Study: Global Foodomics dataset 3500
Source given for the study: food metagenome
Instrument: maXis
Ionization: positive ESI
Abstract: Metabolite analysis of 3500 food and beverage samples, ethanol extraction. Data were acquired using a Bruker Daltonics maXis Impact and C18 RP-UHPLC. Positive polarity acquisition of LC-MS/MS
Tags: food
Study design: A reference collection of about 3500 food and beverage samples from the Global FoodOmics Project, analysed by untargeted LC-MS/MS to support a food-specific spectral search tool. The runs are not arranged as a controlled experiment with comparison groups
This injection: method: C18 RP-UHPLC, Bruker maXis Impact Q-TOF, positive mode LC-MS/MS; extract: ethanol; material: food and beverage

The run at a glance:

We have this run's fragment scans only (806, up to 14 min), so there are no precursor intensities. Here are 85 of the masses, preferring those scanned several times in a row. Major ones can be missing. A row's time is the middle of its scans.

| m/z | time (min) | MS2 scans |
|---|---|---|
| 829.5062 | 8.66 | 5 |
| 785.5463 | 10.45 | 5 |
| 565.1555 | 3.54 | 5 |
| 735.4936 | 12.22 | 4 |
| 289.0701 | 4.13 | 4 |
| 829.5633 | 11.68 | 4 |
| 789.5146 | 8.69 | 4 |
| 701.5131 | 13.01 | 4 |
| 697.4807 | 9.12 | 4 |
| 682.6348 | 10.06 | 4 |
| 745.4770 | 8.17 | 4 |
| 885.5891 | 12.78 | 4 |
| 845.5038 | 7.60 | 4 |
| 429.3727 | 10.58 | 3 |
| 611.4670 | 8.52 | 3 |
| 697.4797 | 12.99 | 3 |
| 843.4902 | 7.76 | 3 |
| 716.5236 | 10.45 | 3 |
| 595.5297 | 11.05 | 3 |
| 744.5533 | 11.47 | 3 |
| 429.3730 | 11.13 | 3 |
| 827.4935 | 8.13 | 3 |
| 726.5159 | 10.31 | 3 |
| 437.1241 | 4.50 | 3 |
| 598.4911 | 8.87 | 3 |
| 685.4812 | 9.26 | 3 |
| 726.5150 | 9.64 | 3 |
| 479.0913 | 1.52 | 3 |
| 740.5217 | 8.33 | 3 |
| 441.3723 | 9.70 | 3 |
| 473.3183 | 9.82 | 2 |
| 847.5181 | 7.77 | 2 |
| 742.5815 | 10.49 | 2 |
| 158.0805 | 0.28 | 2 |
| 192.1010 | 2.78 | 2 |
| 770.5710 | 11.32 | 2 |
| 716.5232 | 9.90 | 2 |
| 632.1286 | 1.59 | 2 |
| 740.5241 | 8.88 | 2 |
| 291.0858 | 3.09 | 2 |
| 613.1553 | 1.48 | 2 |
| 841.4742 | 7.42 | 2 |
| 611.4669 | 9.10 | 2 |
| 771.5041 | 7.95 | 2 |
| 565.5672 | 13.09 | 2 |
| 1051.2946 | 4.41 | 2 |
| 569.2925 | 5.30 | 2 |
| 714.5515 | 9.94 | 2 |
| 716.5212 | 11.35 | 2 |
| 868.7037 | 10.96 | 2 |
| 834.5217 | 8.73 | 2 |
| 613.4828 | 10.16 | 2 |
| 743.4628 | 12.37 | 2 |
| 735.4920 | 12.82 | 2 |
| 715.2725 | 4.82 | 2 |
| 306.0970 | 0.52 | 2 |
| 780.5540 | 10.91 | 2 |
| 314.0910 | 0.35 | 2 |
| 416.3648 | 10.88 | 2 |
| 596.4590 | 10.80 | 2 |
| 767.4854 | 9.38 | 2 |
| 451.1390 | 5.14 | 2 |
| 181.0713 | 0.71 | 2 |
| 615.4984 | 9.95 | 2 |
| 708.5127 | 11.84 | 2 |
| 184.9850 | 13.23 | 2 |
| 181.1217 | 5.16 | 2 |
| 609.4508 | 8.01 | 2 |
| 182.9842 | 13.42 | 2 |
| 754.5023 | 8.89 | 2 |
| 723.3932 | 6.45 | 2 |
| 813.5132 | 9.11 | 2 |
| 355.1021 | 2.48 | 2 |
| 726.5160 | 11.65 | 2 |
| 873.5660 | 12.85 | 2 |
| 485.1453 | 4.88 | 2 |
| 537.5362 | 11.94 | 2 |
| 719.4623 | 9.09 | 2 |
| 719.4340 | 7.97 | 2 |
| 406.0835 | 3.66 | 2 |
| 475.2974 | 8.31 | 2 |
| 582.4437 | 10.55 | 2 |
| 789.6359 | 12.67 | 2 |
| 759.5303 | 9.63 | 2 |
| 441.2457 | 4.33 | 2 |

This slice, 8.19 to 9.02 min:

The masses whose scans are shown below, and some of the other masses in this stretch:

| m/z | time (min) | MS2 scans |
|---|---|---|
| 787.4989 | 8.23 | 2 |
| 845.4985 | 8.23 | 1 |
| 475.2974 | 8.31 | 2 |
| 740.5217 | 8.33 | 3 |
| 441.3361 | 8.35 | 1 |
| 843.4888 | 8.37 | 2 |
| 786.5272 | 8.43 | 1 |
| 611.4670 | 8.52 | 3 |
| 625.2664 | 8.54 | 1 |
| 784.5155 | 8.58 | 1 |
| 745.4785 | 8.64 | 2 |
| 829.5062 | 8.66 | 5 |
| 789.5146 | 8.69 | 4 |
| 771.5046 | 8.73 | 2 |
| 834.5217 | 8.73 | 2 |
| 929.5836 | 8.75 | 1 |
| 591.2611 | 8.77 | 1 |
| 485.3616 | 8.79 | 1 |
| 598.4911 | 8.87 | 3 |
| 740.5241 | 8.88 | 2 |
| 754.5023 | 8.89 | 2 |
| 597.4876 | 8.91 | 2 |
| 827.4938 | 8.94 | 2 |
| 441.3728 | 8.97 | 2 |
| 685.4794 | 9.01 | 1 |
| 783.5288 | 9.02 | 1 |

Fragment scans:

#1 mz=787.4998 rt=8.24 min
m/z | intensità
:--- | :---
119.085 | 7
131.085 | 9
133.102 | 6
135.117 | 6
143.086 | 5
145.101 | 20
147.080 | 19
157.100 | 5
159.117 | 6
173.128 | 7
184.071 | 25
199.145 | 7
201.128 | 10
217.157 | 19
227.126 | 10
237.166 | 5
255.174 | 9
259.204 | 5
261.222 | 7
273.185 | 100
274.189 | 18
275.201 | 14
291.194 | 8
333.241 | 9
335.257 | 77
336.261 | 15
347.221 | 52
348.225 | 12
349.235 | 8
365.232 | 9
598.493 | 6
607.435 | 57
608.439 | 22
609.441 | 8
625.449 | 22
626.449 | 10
Losses from the precursor: C6H10O5 to 625.449, C6H12O6 to 607.435. By mass alone: 159.117 C12H15+, 145.101 C11H13+, 135.117 C10H15+, 131.085 C10H11+, 119.085 C9H11+.

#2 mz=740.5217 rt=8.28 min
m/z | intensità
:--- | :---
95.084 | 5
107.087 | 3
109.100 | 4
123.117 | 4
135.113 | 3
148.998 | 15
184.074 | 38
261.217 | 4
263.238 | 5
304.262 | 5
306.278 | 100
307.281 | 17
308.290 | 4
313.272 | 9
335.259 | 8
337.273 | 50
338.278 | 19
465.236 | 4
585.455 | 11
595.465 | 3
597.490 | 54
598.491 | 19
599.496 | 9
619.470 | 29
Ion formula probably C41H75NO8P+. Estimated probability 0.84.
Assigned peaks: m/z 95.084 C7H11+ | m/z 109.100 C8H13+ | m/z 123.117 C9H15+ | m/z 148.998 C4H6O4P+ | m/z 263.238 C18H31O+ | m/z 304.262 C20H34NO+ | m/z 306.278 C20H36NO+ | m/z 313.272 C19H37O3+ | m/z 337.273 C21H37O3+ | m/z 597.490 C39H65O4+ | m/z 619.470 C34H68O7P+ (C7H7NO lost)

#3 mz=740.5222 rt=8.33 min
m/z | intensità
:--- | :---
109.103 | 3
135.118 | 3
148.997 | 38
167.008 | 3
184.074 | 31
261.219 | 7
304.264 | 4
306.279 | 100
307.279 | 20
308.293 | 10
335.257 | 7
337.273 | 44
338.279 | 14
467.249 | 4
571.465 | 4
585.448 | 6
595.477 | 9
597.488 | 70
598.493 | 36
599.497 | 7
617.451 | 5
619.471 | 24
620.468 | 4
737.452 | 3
Ion formula probably C41H75NO8P+. Estimated probability 0.80. Class: Glycerophospholipids.
Assigned peaks: m/z 261.219 C18H29O+ | m/z 304.264 C20H34NO+ | m/z 306.279 C20H36NO+ | m/z 308.293 C20H38NO+ | m/z 335.257 C21H35O3+ | m/z 337.273 C21H37O3+ | m/z 598.493 C35H69NO4P+ (C6H6O4 lost) | m/z 617.451 C34H66O7P+ (C7H9NO lost) | m/z 619.471 C34H68O7P+ (C7H7NO lost)

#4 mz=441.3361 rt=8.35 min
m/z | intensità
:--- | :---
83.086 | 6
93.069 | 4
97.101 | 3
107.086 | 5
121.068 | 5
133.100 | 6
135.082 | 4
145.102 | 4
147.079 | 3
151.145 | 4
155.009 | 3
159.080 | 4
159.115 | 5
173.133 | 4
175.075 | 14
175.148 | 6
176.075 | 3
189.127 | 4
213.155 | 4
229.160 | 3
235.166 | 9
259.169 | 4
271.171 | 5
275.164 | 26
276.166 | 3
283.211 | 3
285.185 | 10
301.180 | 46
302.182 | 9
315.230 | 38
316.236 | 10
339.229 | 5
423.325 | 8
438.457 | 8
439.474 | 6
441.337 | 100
Ion formula probably C29H45O3+. Estimated probability 0.85.
Assigned peaks: m/z 83.086 C6H11+ | m/z 93.069 C7H9+ | m/z 97.101 C7H13+ | m/z 107.086 C8H11+ | m/z 133.100 C10H13+ | m/z 145.102 C11H13+ | m/z 147.079 C10H11O+ | m/z 159.080 C11H11O+ | m/z 159.115 C12H15+ | m/z 173.133 C13H17+ | m/z 175.075 C11H11O2+ | m/z 175.148 C13H19+ | m/z 189.127 C13H17O+ | m/z 235.166 C15H23O2+ | m/z 259.169 C17H23O2+ (C12H22O lost) | m/z 275.164 C17H23O3+ (C12H22 lost) | m/z 285.185 C19H25O2+ (C10H20O lost) | m/z 301.180 C19H25O3+ (C10H20 lost) | m/z 315.230 C21H31O2+ (C8H14O lost) | m/z 339.229 C23H31O2+ (C6H14O lost) | m/z 423.325 C29H43O2+ (H2O lost) | m/z 441.337 precursor

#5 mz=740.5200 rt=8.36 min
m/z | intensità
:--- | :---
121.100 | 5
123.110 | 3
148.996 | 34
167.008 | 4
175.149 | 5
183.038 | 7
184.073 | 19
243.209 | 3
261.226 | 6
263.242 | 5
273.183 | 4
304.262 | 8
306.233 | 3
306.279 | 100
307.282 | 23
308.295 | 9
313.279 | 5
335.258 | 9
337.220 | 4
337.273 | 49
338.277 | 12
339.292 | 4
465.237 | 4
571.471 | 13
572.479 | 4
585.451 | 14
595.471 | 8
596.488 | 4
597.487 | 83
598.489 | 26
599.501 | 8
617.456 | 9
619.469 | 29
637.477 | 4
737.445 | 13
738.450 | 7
Ion formula probably C41H75NO8P+. Estimated probability 0.80. Class: Glycerophospholipids.
Assigned peaks: m/z 121.100 C9H13+ | m/z 167.008 C4H8O5P+ | m/z 175.149 C13H19+ | m/z 184.073 C5H15NO4P+ | m/z 304.262 C20H34NO+ | m/z 306.279 C20H36NO+ | m/z 308.295 C20H38NO+ | m/z 335.258 C21H35O3+ | m/z 337.273 C21H37O3+ | m/z 571.471 C37H63O4+ (C4H12NO4P lost) | m/z 599.501 C39H67O4+ (C2H8NO4P lost) | m/z 617.456 C34H66O7P+ (C7H9NO lost) | m/z 619.469 C34H68O7P+ (C7H7NO lost)

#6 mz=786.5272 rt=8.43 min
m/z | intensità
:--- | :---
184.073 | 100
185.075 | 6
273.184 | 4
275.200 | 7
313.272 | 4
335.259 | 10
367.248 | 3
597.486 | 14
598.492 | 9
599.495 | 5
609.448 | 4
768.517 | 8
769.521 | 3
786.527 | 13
Probably PC 34:4;O2, C42H76NO10P, as [M+H]+. Estimated probability 0.76.
Assigned peaks: m/z 184.073 C5H15NO4P+ | m/z 275.200 C18H27O2+ | m/z 313.272 C19H37O3+ | m/z 335.259 C21H35O3+ | m/z 598.492 C35H69NO4P+ (C7H8O6 lost) | m/z 768.517 C42H75NO9P+ (H2O lost) | m/z 786.527 precursor

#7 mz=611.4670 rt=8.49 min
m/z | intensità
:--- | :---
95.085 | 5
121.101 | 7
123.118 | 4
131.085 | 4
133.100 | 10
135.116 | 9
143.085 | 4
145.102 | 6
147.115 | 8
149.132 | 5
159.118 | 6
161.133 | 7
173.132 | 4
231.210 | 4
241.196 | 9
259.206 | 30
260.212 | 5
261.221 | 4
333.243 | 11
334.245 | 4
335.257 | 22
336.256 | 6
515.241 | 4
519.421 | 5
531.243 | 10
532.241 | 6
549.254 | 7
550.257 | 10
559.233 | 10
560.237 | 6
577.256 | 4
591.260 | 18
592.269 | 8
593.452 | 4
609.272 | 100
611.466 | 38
Ion formula C39H63O5+; adduct and structure open. A better scan would help confirm this.

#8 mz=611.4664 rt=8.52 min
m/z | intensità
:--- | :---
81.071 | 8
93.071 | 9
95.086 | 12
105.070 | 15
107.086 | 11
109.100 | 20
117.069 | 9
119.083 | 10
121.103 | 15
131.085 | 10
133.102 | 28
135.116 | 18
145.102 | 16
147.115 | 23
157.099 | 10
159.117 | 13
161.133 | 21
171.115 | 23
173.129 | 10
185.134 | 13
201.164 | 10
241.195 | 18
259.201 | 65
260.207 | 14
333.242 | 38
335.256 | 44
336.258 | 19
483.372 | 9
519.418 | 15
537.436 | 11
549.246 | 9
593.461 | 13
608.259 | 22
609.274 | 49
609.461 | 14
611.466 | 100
Ion formula C39H63O5+; adduct and structure open. Estimated probability 0.99. Class: Glycerolipids.
Assigned peaks: m/z 81.071 C6H9+ | m/z 93.071 C7H9+ | m/z 95.086 C7H11+ | m/z 105.070 C8H9+ | m/z 107.086 C8H11+ | m/z 109.100 C8H13+ | m/z 117.069 C9H9+ | m/z 131.085 C10H11+ | m/z 133.102 C10H13+ | m/z 135.116 C10H15+ | m/z 145.102 C11H13+ | m/z 159.117 C12H15+ | m/z 161.133 C12H17+ | m/z 171.115 C13H15+ | m/z 201.164 C15H21+ | m/z 241.195 C18H25+ | m/z 333.242 C21H33O3+ | m/z 335.256 C21H35O3+ | m/z 519.418 C36H55O2+ (C3H8O3 lost)

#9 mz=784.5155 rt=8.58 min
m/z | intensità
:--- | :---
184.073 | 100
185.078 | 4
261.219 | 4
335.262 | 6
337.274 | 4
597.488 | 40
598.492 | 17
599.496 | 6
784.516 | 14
Probably PS 36:4, C42H74NO10P, as [M+H]+. Estimated probability 0.76.
Assigned peaks: m/z 184.073 C5H15NO4P+ | m/z 784.516 precursor

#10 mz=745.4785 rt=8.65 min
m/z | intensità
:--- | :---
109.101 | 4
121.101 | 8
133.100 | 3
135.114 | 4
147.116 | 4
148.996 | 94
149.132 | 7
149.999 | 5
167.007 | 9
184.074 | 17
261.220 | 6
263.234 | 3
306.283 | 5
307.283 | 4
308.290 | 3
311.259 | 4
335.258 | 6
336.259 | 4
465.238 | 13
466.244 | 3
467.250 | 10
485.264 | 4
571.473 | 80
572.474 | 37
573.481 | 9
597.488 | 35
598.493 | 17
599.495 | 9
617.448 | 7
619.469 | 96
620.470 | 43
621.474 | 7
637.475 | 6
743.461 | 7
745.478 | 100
Ion formula probably C41H71NaO8P+. Estimated probability 0.68.
Assigned peaks: m/z 121.101 C9H13+ | m/z 147.116 C11H15+ | m/z 148.996 C2H7NaO4P+ | m/z 149.132 C11H17+ | m/z 167.007 C2H9NaO5P+ | m/z 261.220 C18H29O+ | m/z 311.259 C19H35O3+ | m/z 335.258 C21H35O3+ | m/z 745.478 precursor
Chance of each structure for C41H71O8P [M+Na]+: CCC=CCC=CCC=CCCCCCCCC(=O)OC(COC(=O)CCCCCCCC=CCC=CCCCCC)COP(=O)(O)OCC 0.46 | something else 0.54

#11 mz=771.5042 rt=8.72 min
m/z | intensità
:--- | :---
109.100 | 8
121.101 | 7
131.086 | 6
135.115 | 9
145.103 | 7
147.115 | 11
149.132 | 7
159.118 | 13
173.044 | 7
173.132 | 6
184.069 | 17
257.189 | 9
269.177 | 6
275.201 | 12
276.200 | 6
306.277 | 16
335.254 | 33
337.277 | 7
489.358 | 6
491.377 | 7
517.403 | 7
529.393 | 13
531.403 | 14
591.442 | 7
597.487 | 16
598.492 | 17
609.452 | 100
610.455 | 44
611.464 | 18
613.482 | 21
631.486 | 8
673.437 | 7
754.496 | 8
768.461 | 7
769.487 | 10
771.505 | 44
Losses from the precursor: C6H10O5 to 609.452. By mass alone: 173.132 C13H17+, 131.086 C10H11+, 121.101 C9H13+.

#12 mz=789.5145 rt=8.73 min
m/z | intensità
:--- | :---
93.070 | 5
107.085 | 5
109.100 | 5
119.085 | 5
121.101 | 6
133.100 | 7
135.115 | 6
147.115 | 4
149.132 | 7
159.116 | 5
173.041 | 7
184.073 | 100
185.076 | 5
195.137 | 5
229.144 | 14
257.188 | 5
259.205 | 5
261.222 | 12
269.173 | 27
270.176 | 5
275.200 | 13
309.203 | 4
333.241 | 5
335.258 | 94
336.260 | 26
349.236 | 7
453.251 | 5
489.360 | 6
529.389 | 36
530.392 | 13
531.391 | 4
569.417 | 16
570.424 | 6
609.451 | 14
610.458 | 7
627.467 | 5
Losses from the precursor: C6H12O6 to 609.451. By mass alone: 149.132 C11H17+, 121.101 C9H13+.

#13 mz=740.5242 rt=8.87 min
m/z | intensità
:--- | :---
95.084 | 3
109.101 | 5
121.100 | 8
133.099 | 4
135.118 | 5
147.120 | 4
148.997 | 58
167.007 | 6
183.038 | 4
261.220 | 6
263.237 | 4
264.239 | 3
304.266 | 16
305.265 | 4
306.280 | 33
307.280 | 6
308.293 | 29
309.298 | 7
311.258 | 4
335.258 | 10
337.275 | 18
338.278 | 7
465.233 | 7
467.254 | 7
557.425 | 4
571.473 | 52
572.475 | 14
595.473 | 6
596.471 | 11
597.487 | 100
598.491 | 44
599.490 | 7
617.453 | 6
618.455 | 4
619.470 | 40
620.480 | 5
Ion formula probably C41H75NO8P+. Estimated probability 0.78.
Assigned peaks: m/z 109.101 C8H13+ | m/z 121.100 C9H13+ | m/z 261.220 C18H29O+ | m/z 263.237 C18H31O+ | m/z 306.280 C20H36NO+ | m/z 308.293 C20H38NO+ | m/z 335.258 C21H35O3+ | m/z 467.254 C25H40O6P+ | m/z 595.473 C39H63O4+ | m/z 617.453 C34H66O7P+ (C7H9NO lost) | m/z 619.470 C34H68O7P+ (C7H7NO lost) | m/z 620.480 C37H67NO4P+ (C4H8O4 lost)

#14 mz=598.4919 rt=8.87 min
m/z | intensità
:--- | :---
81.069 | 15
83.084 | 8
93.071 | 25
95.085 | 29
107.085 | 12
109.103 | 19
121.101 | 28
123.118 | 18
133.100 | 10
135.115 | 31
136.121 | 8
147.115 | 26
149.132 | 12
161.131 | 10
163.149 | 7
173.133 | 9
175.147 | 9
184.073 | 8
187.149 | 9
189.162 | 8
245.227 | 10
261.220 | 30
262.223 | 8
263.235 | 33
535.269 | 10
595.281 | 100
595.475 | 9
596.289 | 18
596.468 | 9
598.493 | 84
By mass alone: 163.149 C12H19+, 149.132 C11H17+, 121.101 C9H13+, 95.085 C7H11+, 93.071 C7H9+.

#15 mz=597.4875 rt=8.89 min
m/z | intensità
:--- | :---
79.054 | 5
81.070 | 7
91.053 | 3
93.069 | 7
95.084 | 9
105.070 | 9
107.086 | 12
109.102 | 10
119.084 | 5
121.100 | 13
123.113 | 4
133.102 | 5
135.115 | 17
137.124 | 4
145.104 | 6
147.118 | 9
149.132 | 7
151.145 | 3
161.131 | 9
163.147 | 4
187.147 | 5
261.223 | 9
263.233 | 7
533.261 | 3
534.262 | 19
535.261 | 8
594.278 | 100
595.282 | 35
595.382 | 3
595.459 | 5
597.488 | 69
By mass alone: 109.102 C8H13+, 107.086 C8H11+, 105.070 C8H9+, 81.070 C6H9+.

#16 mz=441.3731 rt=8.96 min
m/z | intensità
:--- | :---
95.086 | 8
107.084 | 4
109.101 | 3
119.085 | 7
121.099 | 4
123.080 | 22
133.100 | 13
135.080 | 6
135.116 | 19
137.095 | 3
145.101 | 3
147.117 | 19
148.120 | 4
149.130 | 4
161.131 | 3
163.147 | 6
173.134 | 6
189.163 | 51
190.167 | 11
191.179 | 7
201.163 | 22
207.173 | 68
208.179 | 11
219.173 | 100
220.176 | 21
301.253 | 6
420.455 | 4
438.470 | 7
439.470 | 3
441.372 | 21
Ion C30H49O2+, likely [M+H]+ of C30H48O2; structure open. Estimated probability 0.81.
Assigned peaks: m/z 95.086 C7H11+ | m/z 119.085 C9H11+ | m/z 121.099 C9H13+ | m/z 123.080 C8H11O+ | m/z 133.100 C10H13+ | m/z 135.080 C9H11O+ | m/z 135.116 C10H15+ | m/z 147.117 C11H15+ | m/z 149.130 C11H17+ | m/z 163.147 C12H19+ | m/z 189.163 C14H21+ | m/z 191.179 C14H23+ | m/z 201.163 C15H21+ | m/z 207.173 C14H23O+ | m/z 219.173 C15H23O+ | m/z 301.253 C21H33O+ (C9H16O lost) | m/z 441.372 precursor

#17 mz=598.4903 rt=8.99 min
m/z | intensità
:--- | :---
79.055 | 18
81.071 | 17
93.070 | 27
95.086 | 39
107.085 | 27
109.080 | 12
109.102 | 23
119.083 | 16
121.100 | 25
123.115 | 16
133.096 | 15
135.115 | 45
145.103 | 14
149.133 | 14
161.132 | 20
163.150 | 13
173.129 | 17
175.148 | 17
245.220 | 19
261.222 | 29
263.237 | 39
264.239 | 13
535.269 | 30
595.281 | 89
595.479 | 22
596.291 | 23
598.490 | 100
By mass alone: 161.132 C12H17+, 149.133 C11H17+, 109.102 C8H13+, 107.085 C8H11+, 95.086 C7H11+, 93.070 C7H9+, 81.071 C6H9+, 79.055 C6H7+.

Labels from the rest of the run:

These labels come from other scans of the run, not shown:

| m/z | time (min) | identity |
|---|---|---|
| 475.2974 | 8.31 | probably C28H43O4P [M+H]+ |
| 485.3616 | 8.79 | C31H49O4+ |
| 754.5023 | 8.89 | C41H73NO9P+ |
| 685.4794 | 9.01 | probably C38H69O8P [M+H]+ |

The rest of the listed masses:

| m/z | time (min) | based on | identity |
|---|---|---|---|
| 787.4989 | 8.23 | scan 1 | unlabelled |
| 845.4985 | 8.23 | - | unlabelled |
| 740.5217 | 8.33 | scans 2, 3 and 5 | tentatively C41H75NO8P+ |
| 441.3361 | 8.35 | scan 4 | tentatively C29H45O3+ |
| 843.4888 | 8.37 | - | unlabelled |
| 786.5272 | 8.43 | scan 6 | likely PC 34:4;O2, C42H76NO10P [M+H]+ |
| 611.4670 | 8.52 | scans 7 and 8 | probably C39H63O5+ |
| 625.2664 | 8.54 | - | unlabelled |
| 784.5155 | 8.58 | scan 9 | likely PS 36:4, C42H74NO10P [M+H]+ |
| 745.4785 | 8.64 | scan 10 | tentatively C41H71NaO8P+ |
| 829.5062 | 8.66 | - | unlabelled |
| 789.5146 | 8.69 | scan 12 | unlabelled |
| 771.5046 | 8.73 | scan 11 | unlabelled |
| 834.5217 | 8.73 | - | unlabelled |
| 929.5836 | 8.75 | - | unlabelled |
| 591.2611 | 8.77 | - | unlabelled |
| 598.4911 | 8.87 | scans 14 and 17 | unlabelled |
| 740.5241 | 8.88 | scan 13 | tentatively C41H75NO8P+ |
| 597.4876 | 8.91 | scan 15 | unlabelled |
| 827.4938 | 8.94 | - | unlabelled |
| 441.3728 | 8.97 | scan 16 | probably C30H48O2 [M+H]+ |
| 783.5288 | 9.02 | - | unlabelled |